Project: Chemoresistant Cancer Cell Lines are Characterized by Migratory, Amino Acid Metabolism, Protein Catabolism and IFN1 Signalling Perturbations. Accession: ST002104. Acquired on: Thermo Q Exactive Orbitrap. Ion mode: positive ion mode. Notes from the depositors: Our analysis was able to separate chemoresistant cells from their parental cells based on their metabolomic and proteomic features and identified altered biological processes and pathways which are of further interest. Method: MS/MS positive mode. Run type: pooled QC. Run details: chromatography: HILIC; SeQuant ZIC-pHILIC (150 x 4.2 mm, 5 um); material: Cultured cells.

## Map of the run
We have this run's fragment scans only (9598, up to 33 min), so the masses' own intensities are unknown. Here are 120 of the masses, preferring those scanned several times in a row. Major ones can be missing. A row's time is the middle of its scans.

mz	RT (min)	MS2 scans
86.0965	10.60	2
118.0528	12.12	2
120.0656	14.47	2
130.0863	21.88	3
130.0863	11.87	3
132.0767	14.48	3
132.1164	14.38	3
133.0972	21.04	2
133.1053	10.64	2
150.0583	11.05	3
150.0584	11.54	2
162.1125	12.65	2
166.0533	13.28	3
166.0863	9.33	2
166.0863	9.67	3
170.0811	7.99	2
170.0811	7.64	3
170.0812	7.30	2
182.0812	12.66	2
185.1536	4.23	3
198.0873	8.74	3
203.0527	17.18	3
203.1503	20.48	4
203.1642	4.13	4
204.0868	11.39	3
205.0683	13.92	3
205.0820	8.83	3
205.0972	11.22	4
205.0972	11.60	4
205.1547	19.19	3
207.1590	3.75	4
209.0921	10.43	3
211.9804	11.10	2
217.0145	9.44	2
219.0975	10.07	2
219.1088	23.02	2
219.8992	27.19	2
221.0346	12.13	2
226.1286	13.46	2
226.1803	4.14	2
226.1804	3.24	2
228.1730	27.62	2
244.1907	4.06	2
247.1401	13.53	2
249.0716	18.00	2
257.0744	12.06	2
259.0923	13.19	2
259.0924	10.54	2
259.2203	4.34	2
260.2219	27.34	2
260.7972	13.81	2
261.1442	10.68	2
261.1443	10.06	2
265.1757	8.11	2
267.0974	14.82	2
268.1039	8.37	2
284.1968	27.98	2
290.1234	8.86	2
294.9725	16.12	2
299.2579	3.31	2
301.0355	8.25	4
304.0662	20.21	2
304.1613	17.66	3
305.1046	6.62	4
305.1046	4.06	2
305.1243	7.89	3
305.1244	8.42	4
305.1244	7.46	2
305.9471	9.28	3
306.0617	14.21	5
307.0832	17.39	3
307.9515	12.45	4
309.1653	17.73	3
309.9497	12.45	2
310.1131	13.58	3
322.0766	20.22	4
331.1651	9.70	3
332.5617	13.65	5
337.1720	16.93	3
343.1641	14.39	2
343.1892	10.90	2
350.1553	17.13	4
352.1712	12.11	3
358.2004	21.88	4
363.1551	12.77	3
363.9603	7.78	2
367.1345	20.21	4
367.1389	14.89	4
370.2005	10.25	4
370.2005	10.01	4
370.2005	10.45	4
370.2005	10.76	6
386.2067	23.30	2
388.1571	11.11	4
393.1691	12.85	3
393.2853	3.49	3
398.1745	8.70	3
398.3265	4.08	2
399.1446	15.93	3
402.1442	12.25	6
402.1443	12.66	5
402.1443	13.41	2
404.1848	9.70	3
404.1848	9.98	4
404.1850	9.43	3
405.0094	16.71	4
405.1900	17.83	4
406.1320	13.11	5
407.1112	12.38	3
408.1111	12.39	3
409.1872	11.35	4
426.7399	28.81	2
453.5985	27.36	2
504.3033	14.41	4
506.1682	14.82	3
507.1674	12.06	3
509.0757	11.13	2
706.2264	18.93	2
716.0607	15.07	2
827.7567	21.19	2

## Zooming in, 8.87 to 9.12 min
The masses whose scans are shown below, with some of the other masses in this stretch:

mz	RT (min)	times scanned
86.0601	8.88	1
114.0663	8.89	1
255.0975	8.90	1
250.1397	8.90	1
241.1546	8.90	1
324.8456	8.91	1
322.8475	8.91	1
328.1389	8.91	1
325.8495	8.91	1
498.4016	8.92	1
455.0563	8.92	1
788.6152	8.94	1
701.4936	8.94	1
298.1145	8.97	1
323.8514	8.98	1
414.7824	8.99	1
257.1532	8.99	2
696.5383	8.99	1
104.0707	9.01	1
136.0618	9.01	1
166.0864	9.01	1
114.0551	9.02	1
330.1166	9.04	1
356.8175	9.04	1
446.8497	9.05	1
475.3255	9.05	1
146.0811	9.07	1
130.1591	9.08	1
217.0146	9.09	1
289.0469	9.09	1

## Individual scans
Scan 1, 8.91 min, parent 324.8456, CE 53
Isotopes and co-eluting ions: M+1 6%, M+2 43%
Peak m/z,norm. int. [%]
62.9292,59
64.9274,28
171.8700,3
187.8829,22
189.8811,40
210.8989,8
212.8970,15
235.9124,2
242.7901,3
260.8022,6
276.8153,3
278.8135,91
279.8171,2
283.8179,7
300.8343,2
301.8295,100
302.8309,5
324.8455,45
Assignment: Reads as inorganic or metal-containing ion. Estimated probability 0.80.

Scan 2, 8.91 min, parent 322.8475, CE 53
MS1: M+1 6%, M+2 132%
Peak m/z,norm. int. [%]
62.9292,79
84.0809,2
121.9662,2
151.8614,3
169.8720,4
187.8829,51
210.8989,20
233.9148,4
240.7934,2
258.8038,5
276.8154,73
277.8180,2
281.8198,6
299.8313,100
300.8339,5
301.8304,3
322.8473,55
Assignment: Reads as inorganic or metal-containing ion. Estimated probability 0.80.

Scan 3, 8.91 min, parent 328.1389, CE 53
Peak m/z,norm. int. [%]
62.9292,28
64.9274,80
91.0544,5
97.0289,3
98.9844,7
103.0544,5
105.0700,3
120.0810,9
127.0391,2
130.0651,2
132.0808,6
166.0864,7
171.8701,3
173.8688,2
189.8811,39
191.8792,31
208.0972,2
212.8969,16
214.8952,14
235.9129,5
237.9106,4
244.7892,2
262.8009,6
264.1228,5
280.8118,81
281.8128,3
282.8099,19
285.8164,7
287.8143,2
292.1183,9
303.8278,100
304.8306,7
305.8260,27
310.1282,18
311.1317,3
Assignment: Tentative composition C15H22NO7+. The call may need more than this one scan. Much of the strong signal is not assigned to this ion. The spectrum may be mixed.

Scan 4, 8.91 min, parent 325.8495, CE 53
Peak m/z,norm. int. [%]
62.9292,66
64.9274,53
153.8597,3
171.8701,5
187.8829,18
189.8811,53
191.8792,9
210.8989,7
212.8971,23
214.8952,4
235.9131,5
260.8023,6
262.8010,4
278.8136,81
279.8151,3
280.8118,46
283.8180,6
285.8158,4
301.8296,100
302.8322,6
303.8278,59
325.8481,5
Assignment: Reads as inorganic or metal-containing ion. Estimated probability 0.80.

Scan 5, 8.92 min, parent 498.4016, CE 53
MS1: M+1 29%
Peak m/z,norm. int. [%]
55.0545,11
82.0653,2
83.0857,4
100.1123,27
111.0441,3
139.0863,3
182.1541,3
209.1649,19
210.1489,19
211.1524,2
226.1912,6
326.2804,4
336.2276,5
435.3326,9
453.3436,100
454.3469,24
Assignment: Neutral losses: C2H7N to 453.3436. Fragments with one fitting formula: 100.1123 C6H14N+, 55.0545 C4H7+.

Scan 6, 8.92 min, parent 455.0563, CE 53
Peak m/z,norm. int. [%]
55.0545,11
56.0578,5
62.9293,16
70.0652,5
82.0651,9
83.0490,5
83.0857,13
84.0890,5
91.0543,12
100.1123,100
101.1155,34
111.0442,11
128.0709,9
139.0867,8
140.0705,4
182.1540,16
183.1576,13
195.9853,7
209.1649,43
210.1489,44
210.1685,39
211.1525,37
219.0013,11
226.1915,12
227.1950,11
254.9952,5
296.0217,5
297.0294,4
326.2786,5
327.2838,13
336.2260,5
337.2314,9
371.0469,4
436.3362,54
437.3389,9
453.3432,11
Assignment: Fragments with one fitting formula: 139.0867 C7H11N2O+, 128.0709 C6H10NO2+, 111.0442 C6H7O2+, 100.1123 C6H14N+, 91.0543 C7H7+, 83.0857 C6H11+, 83.0490 C5H7O+, 82.0651 C5H8N+, 55.0545 C4H7+. The spectrum may be mixed.

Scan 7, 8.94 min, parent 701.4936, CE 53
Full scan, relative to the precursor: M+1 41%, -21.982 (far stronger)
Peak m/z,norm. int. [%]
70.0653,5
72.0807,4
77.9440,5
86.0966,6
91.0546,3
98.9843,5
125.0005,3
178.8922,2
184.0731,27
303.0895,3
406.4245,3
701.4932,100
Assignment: Fragments with one fitting formula: 91.0546 C7H7+, 86.0966 C5H12N+, 72.0807 C4H10N+, 70.0653 C4H8N+. Possible markers: 70.0653 (proline immonium).

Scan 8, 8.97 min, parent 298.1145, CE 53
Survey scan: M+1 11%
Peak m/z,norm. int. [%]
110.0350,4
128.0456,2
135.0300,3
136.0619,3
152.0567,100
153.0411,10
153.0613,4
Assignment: Ion formula C11H16N5O5+; adduct and structure open. Estimated probability 1.00.
Peak formulas, by exact mass:
- 153.0411 C5H5N4O2+
- 152.0567 C5H6N5O+
- 110.0350 C4H4N3O+

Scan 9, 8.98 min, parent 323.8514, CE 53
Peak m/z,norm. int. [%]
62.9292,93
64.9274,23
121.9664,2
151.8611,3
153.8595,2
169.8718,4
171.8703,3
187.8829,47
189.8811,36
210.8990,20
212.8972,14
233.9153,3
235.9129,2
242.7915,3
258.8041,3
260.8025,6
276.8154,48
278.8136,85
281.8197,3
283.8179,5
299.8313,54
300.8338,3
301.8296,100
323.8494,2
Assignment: Reads as inorganic or metal-containing ion. Estimated probability 0.80.

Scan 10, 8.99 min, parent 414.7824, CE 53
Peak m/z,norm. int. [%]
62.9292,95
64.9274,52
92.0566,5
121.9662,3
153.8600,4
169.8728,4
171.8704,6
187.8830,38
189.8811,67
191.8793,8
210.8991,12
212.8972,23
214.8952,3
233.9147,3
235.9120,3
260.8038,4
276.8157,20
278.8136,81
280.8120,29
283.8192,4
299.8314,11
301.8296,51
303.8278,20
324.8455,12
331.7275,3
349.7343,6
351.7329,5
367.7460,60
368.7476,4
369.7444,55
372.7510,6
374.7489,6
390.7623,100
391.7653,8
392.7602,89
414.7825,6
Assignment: Reads as inorganic or metal-containing ion. Estimated probability 0.80.

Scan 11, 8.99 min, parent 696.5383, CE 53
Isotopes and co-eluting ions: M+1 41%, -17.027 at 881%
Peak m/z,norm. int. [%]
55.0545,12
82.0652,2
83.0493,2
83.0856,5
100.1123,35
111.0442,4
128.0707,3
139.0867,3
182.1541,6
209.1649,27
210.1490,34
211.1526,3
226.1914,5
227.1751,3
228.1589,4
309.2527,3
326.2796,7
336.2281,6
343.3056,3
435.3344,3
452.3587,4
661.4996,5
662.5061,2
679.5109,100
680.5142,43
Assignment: Tentatively O=C1CCCCC(=O)NCCCCCCNC(=O)CCCCC(=O)NCCCCCCNC(=O)CCCCC(=O)NCCCCCCN1 or a related isomer (C36H66N6O6, [M+NH4]+). Estimated probability 0.51.
Structure candidates for C36H66N6O6 [M+NH4]+, most likely first:
- O=C1CCCCC(=O)NCCCCCCNC(=O)CCCCC(=O)NCCCCCCNC(=O)CCCCC(=O)NCCCCCCN1: 0.36
- none of these: 0.64
Peak formulas, by exact mass:
- 679.5109 C36H67N6O6+ (NH3 lost)
- 661.4996 C36H65N6O5+ (H2O + NH3 lost)
- 336.2281 C18H30N3O3+
- 326.2796 C18H36N3O2+
- 228.1589 C12H22NO3+
- 226.1914 C12H24N3O+
- 210.1490 C12H20NO2+
- 209.1649 C12H21N2O+
- 182.1541 C11H20NO+
- 100.1123 C6H14N+
- 83.0856 C6H11+
- 55.0545 C4H7+

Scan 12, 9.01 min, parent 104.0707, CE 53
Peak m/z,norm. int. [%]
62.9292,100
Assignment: Tentative composition C4H10NO2+. The call may need more than this one scan. Much of the strong signal is not assigned to this ion. The spectrum may be mixed.

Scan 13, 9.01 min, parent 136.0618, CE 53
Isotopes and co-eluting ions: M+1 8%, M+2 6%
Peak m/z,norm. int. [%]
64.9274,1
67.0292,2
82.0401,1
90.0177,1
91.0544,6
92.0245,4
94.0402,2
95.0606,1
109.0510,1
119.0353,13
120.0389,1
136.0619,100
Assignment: Ion formula C5H6N5+; adduct and structure open. Estimated probability 1.00. Class: Imidazopyrimidines.
Peak formulas, by exact mass:
- 136.0619 precursor
- 119.0353 C5H3N4+ (NH3 lost)
- 109.0510 C4H5N4+ (HCN lost)
- 94.0402 C4H4N3+ (CH2N2 lost)
- 92.0245 C4H2N3+ (CH4N2 lost)
- 82.0401 C3H4N3+ (C2H2N2 lost)
- 67.0292 C3H3N2+ (C2H3N3 lost)

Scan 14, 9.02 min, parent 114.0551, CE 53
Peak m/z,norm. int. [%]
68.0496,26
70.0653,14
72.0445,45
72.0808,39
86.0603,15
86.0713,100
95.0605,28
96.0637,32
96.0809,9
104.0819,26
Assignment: Ion C5H8NO2+, likely [M+H]+ of C5H7NO2; structure open. The spectrum may be mixed.

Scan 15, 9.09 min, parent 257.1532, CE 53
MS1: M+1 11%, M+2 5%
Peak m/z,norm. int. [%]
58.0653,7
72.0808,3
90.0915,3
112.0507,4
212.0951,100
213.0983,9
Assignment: Neutral losses: C2H7N to 212.0951. Fragments with one fitting formula: 58.0653 C3H8N+.

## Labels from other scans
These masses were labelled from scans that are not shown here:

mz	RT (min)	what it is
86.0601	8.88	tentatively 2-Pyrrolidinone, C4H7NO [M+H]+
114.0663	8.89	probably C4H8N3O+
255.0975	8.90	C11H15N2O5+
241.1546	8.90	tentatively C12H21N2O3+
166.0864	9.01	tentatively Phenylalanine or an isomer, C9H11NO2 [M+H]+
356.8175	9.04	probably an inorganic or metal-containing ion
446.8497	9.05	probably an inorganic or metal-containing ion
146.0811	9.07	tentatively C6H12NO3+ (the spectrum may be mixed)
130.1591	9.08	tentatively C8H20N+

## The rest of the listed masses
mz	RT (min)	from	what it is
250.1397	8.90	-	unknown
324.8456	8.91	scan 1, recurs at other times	probably an inorganic or metal-containing ion (perhaps background, or a peak's tail)
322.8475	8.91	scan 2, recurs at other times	probably an inorganic or metal-containing ion (perhaps background, or a peak's tail)
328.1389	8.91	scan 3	tentatively C15H22NO7+ (the spectrum may be mixed)
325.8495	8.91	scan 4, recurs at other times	probably an inorganic or metal-containing ion (perhaps background, or a peak's tail)
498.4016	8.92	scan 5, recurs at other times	unknown (perhaps background, or a peak's tail)
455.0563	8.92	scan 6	unknown
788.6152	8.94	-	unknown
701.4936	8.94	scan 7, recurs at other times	unknown (perhaps background, or a peak's tail)
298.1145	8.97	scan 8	C11H16N5O5+
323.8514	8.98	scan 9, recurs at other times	probably an inorganic or metal-containing ion (perhaps background, or a peak's tail)
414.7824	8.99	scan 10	probably an inorganic or metal-containing ion
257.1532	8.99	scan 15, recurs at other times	unknown (perhaps background, or a peak's tail)
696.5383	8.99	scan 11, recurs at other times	tentatively O=C1CCCCC(=O)NCCCCCCNC(=O)CCCCC(=O)NCCCCCCNC(=O)CCCCC(=O)NCCCCCCN1 or an isomer, C36H66N6O6 [M+NH4]+, usually a lab contaminant (perhaps background, or a peak's tail)
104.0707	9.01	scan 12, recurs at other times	tentatively C4H10NO2+ (the spectrum may be mixed) (perhaps background, or a peak's tail)
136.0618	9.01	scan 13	C5H6N5+
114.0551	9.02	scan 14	probably C5H7NO2 [M+H]+ (the spectrum may be mixed)
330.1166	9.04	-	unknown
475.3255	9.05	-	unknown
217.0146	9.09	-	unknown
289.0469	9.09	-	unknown